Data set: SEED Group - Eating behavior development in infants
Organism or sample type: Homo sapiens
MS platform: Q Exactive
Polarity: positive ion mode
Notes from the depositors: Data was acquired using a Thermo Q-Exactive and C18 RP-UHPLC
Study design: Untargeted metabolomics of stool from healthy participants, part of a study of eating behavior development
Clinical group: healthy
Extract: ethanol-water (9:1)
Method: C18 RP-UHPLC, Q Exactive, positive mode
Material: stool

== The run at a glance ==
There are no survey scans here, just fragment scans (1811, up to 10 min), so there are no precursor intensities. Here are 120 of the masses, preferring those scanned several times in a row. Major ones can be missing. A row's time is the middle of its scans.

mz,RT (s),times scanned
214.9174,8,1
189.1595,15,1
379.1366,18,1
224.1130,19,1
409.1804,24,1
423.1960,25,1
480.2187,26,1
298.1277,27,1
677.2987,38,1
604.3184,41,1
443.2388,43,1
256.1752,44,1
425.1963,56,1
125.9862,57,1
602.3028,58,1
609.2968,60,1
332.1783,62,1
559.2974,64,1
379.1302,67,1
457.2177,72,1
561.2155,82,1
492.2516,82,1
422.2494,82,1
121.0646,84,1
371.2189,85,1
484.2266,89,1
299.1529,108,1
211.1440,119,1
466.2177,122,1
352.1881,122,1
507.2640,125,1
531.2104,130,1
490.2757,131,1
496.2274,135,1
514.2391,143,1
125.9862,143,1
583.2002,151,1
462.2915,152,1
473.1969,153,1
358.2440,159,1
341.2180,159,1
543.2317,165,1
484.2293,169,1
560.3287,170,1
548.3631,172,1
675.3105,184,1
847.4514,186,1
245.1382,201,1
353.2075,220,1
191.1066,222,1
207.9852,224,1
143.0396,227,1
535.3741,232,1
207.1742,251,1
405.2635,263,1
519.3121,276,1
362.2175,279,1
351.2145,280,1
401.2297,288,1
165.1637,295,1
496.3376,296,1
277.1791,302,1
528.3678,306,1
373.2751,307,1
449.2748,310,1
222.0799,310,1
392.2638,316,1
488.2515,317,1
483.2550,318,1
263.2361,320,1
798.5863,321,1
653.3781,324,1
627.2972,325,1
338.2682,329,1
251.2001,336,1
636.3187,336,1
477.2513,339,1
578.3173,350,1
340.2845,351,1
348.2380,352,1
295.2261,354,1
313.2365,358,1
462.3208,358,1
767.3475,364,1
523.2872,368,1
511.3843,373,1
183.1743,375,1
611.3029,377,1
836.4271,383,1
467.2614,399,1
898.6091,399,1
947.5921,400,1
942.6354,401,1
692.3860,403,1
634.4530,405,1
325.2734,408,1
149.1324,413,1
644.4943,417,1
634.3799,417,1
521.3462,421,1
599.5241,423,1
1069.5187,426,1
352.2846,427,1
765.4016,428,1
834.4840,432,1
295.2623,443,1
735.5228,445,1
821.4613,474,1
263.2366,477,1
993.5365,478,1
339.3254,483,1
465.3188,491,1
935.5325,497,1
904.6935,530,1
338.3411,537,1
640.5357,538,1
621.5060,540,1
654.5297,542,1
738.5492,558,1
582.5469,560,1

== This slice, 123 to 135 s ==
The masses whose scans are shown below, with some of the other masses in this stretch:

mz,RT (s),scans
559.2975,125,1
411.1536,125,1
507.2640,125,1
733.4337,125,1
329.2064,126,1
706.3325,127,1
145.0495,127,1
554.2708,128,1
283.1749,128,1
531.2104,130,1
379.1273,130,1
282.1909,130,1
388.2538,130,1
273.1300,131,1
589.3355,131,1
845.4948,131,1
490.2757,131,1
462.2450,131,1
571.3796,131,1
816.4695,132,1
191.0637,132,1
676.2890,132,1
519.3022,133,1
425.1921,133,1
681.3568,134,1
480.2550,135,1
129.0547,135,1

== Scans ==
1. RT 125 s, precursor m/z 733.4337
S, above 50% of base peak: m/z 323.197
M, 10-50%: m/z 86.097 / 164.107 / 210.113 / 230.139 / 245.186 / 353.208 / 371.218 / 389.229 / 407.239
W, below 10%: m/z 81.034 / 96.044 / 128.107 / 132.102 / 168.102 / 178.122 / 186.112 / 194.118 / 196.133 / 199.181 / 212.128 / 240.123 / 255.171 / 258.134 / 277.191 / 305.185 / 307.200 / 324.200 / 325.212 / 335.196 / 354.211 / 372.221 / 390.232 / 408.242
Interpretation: Low-mass fragments fit 164.107 C10H14NO+, 86.097 C5H12N+.

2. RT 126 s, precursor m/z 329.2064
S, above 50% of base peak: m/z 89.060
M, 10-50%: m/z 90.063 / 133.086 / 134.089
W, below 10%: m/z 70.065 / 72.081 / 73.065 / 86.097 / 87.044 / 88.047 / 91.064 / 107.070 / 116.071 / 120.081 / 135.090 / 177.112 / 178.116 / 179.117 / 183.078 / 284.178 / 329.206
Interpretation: Low-mass fragments fit 133.086 C6H13O3+, 89.060 C4H9O2+.

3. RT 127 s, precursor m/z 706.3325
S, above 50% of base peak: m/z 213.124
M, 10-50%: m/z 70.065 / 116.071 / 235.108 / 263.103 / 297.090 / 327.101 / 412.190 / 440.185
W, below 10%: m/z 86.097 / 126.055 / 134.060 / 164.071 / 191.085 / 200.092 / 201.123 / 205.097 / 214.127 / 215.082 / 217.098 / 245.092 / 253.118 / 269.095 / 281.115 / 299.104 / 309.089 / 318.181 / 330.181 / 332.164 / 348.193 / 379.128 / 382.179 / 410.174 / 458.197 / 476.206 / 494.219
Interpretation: Low-mass fragments fit 116.071 C5H10NO2+, 86.097 C5H12N+, 70.065 C4H8N+. Candidate ion formulas, none certain: C38H48N3O10+ 0.08.

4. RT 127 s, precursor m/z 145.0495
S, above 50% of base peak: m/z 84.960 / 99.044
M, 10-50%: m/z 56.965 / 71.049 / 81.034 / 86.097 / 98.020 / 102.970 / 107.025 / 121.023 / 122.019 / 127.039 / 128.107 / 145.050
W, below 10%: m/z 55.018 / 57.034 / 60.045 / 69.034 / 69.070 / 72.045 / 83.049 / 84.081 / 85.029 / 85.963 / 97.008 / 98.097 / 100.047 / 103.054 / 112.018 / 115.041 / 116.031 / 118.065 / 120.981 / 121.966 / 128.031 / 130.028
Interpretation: Mass differences fit H2O to 127.039, CH2O2 to 99.044, CH2O2 + H2O to 81.034, C2H2O3 to 71.049. Low-mass fragments fit 127.039 C6H7O3+, 99.044 C5H7O2+, 85.029 C4H5O2+, 81.034 C5H5O+, 72.045 C3H6NO+, 71.049 C4H7O+.

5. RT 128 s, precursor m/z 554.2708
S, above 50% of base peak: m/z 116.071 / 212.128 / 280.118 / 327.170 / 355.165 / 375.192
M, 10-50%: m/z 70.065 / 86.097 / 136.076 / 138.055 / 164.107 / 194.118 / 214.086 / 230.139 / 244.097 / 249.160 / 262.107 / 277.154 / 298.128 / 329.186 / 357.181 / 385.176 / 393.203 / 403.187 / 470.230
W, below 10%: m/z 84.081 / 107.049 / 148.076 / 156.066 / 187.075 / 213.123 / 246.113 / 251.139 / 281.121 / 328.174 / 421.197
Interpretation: C26H40N3O10+; most likely C26H39N3O10 as [M+H]+. No structure assigned. Confidence 0.93.
Ranked candidates for C26H39N3O10 [M+H]+: CC(C)CC(NC(=O)C(Cc1ccc(O)cc1)NCC(=O)C(O)C(O)C(O)CO)C(=O)N1CCCC1C(=O)O (in silico) 0.07; CCC(C)C(NC(=O)C(Cc1ccc(O)cc1)NCC(=O)C(O)C(O)C(O)CO)C(=O)N1CCCC1C(=O)O (in silico) 0.05; not listed 0.88
Peak assignments: 70.065: C4H8N+; 84.081: C5H10N+; 86.097: C5H12N+; 107.049: C7H7O+; 116.071: C5H10NO2+; 136.076: C8H10NO+; 138.055: C7H8NO2+; 148.076: C9H10NO+; 156.066: C7H10NO3+; 164.107: C10H14NO+; 187.075: C12H11O2+; 194.118: C11H16NO2+; 212.128: C11H18NO3+; 213.123: C10H17N2O3+; 214.086: C13H12NO2+; 230.139: C11H20NO4+; 244.097: C14H14NO3+; 246.113: C14H16NO3+; 249.160: C14H21N2O2+; 251.139: C13H19N2O3+; 262.107: C14H16NO4+; 277.154: C15H21N2O3+; 280.118: C14H18NO5+; 298.128: C14H20NO6+; 327.170: C19H23N2O3+; 329.186: C19H25N2O3+; 357.181: C20H25N2O4+; 375.192: C20H27N2O5+; 393.203: C20H29N2O6+; 403.187: C21H27N2O6+; 421.197: C21H29N2O7+; 470.230: C25H32N3O6+

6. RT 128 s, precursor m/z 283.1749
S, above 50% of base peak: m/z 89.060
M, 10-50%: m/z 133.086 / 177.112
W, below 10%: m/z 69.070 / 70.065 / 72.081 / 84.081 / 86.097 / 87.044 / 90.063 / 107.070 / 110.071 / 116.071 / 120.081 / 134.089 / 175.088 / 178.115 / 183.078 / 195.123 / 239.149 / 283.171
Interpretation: Putatively Hexaethylene glycol (C12H26O7, [M+H]+): C(COCCO)OCCOCCOCCOCCO.
Peak assignments: 87.044: C4H7O2+; 89.060: C4H9O2+; 133.086: C6H13O3+; 177.112: C8H17O4+; 195.123: C8H19O5+ loss of C4H8O2; 239.149: C10H23O6+ loss of C2H4O

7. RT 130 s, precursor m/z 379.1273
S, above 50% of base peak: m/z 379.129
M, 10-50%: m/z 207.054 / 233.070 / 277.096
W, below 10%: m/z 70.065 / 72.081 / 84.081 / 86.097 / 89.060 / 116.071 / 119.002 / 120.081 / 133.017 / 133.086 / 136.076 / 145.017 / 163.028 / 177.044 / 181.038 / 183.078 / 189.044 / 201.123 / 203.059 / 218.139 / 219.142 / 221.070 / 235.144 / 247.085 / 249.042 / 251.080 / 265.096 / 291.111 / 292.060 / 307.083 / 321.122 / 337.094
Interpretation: Likely metal adduct ion. Confidence 0.53.

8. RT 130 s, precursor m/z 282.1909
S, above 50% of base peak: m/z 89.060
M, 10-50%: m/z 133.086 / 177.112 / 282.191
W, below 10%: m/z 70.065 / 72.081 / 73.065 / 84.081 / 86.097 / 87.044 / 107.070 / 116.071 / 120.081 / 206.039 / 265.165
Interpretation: [M+NH4]+ of C12H24O6, probably 18-Crown-6, C1COCCOCCOCCOCCOCCO1. Confidence 0.79. Likely class: Organooxygen compounds.
Ranked candidates for C12H24O6 [M+NH4]+: 18-Crown-6, C1COCCOCCOCCOCCOCCO1 0.79; not listed 0.21
Peak assignments: 89.060: C4H9O2+; 133.086: C6H13O3+; 177.112: C8H17O4+; 282.191: C12H28NO6+ precursor

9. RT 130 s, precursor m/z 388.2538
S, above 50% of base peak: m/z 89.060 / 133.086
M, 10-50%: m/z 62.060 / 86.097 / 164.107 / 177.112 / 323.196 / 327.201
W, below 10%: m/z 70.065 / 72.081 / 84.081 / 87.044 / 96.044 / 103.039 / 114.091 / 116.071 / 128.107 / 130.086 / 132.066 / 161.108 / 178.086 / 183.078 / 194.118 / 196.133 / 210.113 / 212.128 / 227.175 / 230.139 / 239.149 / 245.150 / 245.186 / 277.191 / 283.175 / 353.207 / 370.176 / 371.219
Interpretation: Best ion formula, uncertain: C16H38NO9+. Confidence 0.74.
Peak assignments: 87.044: C4H7O2+; 89.060: C4H9O2+; 133.086: C6H13O3+; 164.107: C10H14NO+; 177.112: C8H17O4+; 178.086: C10H12NO2+; 196.133: C11H18NO2+; 210.113: C11H16NO3+; 212.128: C11H18NO3+; 327.201: C14H31O8+ loss of C2H7NO

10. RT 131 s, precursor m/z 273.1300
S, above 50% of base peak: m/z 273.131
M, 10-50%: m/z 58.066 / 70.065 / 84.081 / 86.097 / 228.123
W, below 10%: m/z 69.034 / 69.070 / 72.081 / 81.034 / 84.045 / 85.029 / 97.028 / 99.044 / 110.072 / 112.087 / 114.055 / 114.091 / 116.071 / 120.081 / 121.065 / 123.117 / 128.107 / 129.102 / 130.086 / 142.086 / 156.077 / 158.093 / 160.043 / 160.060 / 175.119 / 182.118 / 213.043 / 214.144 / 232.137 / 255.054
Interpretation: Low-mass fragments fit 158.093 C6H12N3O2+, 123.117 C9H15+, 121.065 C8H9O+, 112.087 C5H10N3+, 81.034 C5H5O+, 72.081 C4H10N+, 70.065 C4H8N+, 69.070 C5H9+, 69.034 C4H5O+, 58.066 C3H8N+.

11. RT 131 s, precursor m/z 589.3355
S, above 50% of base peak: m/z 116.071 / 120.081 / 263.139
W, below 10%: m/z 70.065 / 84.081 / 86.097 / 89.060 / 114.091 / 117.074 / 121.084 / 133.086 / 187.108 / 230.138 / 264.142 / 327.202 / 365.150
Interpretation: Low-mass fragments fit 120.081 C8H10N+, 116.071 C5H10NO2+, 70.065 C4H8N+.

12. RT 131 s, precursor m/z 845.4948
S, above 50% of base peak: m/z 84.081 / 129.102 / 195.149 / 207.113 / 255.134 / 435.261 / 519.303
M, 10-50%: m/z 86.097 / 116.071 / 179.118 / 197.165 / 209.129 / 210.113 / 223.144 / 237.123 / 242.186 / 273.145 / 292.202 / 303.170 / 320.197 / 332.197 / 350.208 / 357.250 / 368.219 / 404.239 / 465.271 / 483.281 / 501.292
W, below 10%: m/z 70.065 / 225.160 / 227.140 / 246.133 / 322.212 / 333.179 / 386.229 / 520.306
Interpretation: Low-mass fragments fit 129.102 C6H13N2O+, 116.071 C5H10NO2+, 86.097 C5H12N+, 84.081 C5H10N+, 70.065 C4H8N+.

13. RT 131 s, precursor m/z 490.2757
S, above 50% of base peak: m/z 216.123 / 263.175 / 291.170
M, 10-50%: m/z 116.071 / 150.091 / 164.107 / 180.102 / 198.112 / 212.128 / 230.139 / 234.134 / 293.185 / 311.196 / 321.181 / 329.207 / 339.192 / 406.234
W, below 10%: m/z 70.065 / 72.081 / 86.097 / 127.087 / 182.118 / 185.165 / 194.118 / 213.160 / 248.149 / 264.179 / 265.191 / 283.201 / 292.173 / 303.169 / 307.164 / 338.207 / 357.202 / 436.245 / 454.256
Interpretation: C22H40N3O9+; most likely C22H39N3O9 as [M+H]+. No structure assigned. This scan alone may not settle the call. Confidence 0.84.
Peak assignments: 70.065: C4H8N+; 72.081: C4H10N+; 86.097: C5H12N+; 116.071: C5H10NO2+; 127.087: C6H11N2O+; 150.091: C9H12NO+; 164.107: C10H14NO+; 180.102: C10H14NO2+; 182.118: C10H16NO2+; 185.165: C10H21N2O+; 194.118: C11H16NO2+; 198.112: C10H16NO3+; 212.128: C11H18NO3+; 213.160: C11H21N2O2+; 216.123: C10H18NO4+; 230.139: C11H20NO4+; 234.134: C10H20NO5+; 263.175: C15H23N2O2+; 265.191: C15H25N2O2+; 283.201: C15H27N2O3+; 293.185: C16H25N2O3+; 311.196: C16H27N2O4+; 329.207: C16H29N2O5+; 338.207: C17H28N3O4+; 339.192: C17H27N2O5+; 357.202: C17H29N2O6+; 406.234: C21H32N3O5+; 436.245: C22H34N3O6+ loss of 3 H2O; 454.256: C22H36N3O7+ loss of 2 H2O

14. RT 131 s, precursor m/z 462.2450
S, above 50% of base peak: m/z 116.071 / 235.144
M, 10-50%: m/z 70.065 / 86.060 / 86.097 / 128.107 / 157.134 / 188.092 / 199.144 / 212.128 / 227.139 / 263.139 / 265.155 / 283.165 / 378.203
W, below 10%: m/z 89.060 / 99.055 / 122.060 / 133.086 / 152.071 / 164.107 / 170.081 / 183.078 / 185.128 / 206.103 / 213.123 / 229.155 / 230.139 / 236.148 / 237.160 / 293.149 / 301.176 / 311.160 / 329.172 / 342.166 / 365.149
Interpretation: C20H36N3O9+; most likely C20H35N3O9 as [M+H]+. No structure assigned. Confidence 0.84.
Ranked candidates for C20H35N3O9 [M+H]+: CC(C)CC(NC(=O)C(C)NCC(=O)C(O)C(O)C(O)CO)C(=O)N1CCCC1C(=O)O (in silico) 0.07; CCC(C)C(NC(=O)C(C)NCC(=O)C(O)C(O)C(O)CO)C(=O)N1CCCC1C(=O)O (in silico) 0.05; not listed 0.88
Peak assignments: 70.065: C4H8N+; 86.060: C4H8NO+; 86.097: C5H12N+; 89.060: C4H9O2+; 99.055: C4H7N2O+; 116.071: C5H10NO2+; 122.060: C7H8NO+; 128.107: C7H14NO+; 133.086: C6H13O3+; 152.071: C8H10NO2+; 157.134: C8H17N2O+; 164.107: C10H14NO+; 170.081: C8H12NO3+; 185.128: C9H17N2O2+; 188.092: C8H14NO4+; 199.144: C10H19N2O2+; 206.103: C8H16NO5+; 212.128: C11H18NO3+; 213.123: C10H17N2O3+; 227.139: C11H19N2O3+; 229.155: C11H21N2O3+; 230.139: C11H20NO4+; 235.144: C13H19N2O2+; 265.155: C14H21N2O3+; 283.165: C14H23N2O4+; 301.176: C14H25N2O5+; 311.160: C15H23N2O5+; 342.166: C15H24N3O6+; 378.203: C19H28N3O5+

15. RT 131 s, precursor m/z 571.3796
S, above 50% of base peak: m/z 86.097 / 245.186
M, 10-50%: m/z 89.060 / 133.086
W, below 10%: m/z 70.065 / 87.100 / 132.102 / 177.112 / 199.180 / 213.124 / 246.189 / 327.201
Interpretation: Low-mass fragments fit 133.086 C6H13O3+, 132.102 C6H14NO2+, 89.060 C4H9O2+, 86.097 C5H12N+. Candidate ion formulas, none certain: C26H55N2O11+ 0.18.

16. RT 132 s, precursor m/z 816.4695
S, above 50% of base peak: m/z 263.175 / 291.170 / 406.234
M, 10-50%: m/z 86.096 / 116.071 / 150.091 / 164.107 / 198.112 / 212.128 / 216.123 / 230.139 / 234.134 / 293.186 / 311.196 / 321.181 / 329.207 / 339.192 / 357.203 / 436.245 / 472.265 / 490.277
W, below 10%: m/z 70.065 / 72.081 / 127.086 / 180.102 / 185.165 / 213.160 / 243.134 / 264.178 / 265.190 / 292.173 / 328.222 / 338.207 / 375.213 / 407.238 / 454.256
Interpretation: Low-mass fragments fit 164.107 C10H14NO+, 150.091 C9H12NO+, 116.071 C5H10NO2+, 86.096 C5H12N+, 72.081 C4H10N+, 70.065 C4H8N+.

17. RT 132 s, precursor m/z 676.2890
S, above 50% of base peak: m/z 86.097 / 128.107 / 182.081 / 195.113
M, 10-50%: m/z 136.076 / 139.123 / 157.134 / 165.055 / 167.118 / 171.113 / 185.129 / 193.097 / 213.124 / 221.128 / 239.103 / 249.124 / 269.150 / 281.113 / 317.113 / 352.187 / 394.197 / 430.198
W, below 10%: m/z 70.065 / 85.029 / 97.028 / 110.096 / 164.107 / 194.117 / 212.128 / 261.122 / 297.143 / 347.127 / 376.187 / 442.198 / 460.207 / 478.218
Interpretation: Low-mass fragments fit 167.118 C9H15N2O+, 157.134 C8H17N2O+, 139.123 C8H15N2+, 136.076 C8H10NO+, 128.107 C7H14NO+, 110.096 C7H12N+, 97.028 C5H5O2+, 86.097 C5H12N+, 85.029 C4H5O2+, 70.065 C4H8N+. Candidate ion formulas, none certain: C25H42N9O13+ 0.08.

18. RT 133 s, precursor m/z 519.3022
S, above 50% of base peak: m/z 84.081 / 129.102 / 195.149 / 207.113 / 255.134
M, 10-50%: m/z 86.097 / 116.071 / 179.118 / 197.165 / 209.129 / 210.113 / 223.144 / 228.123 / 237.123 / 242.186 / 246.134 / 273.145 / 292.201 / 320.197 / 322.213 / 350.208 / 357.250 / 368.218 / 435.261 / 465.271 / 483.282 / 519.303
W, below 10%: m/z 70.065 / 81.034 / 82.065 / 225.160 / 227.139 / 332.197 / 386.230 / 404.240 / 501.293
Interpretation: C23H43N4O9+; most likely C23H42N4O9 as [M+H]+. No structure assigned. Confidence 0.79.
Peak assignments: 70.065: C4H8N+; 81.034: C5H5O+; 82.065: C5H8N+; 84.081: C5H10N+; 86.097: C5H12N+; 116.071: C5H10NO2+; 129.102: C6H13N2O+; 179.118: C10H15N2O+; 195.149: C11H19N2O+; 197.165: C11H21N2O+; 207.113: C11H15N2O2+; 209.129: C11H17N2O2+; 210.113: C11H16NO3+; 223.144: C12H19N2O2+; 225.160: C12H21N2O2+; 227.139: C11H19N2O3+; 228.123: C11H18NO4+; 237.123: C12H17N2O3+; 242.186: C12H24N3O2+; 246.134: C11H20NO5+; 255.134: C12H19N2O4+; 273.145: C12H21N2O5+; 292.201: C16H26N3O2+; 322.213: C17H28N3O3+; 350.208: C20H30O5+•; 357.250: C17H33N4O4+; 368.218: C18H30N3O5+; 404.240: C18H34N3O7+; 465.271: C23H37N4O6+ loss of 3 H2O; 483.282: C23H39N4O7+ loss of 2 H2O; 501.293: C23H41N4O8+ loss of H2O; 519.303: C23H43N4O9+ precursor

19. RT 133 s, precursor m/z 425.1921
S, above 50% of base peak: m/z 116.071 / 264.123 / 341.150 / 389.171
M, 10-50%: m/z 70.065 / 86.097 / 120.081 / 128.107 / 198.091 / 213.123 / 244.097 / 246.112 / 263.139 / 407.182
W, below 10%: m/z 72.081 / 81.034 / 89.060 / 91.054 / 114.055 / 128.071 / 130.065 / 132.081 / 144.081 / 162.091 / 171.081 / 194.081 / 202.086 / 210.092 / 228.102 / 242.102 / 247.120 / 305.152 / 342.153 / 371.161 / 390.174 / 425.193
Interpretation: C20H29N2O8+; most likely C20H28N2O8 as [M+H]+. No structure assigned. Confidence 0.95. Likely class: Carboxylic acids and derivatives.
Ranked candidates for C20H28N2O8 [M+H]+: O=C(CNC(Cc1ccccc1)C(=O)N1CCCC1C(=O)O)C(O)C(O)C(O)CO (in silico) 0.13; O=C(O)C1CCCN1C(=O)C(Cc1ccccc1)NCC1(O)OC(CO)C(O)C1O (in silico) 0.04; not listed 0.83
Peak assignments: 70.065: C4H8N+; 72.081: C4H10N+; 86.097: C5H12N+; 89.060: C4H9O2+; 91.054: C7H7+; 114.055: C5H8NO2+; 116.071: C5H10NO2+; 120.081: C8H10N+; 128.071: C6H10NO2+; 128.107: C7H14NO+; 132.081: C9H10N+; 144.081: C10H10N+; 162.091: C10H12NO+; 171.081: C12H11O+; 194.081: C10H12NO3+; 198.091: C13H12NO+; 202.086: C12H12NO2+; 213.123: C10H17N2O3+; 228.102: C14H14NO2+; 242.102: C11H16NO5+; 244.097: C14H14NO3+; 246.112: C14H16NO3+; 263.139: C14H19N2O3+; 264.123: C14H18NO4+; 341.150: C19H21N2O4+; 371.161: C20H23N2O5+ loss of 3 H2O; 389.171: C20H25N2O6+ loss of 2 H2O; 407.182: C20H27N2O7+ loss of H2O; 425.193: C20H29N2O8+ precursor

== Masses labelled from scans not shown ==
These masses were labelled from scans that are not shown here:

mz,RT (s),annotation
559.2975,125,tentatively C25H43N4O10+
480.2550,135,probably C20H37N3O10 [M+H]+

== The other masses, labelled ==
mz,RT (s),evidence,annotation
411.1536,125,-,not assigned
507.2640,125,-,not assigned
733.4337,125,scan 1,not assigned
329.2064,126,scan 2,not assigned
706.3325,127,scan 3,not assigned
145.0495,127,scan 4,not assigned
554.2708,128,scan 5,probably C26H39N3O10 [M+H]+
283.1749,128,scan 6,"putatively Hexaethylene glycol, C12H26O7 [M+H]+, usually a lab contaminant"
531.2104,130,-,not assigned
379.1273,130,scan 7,probably a metal adduct ion
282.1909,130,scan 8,"likely 18-Crown-6, C12H24O6 [M+NH4]+, usually a lab contaminant"
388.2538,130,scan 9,tentatively C16H38NO9+
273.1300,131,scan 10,not assigned
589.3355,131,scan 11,not assigned
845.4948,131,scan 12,not assigned
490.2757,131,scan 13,probably C22H39N3O9 [M+H]+
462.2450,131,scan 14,probably C20H35N3O9 [M+H]+
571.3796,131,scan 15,not assigned
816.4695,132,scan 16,not assigned
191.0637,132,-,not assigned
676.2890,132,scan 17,not assigned
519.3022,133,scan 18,probably C23H42N4O9 [M+H]+
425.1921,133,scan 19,probably C20H28N2O8 [M+H]+
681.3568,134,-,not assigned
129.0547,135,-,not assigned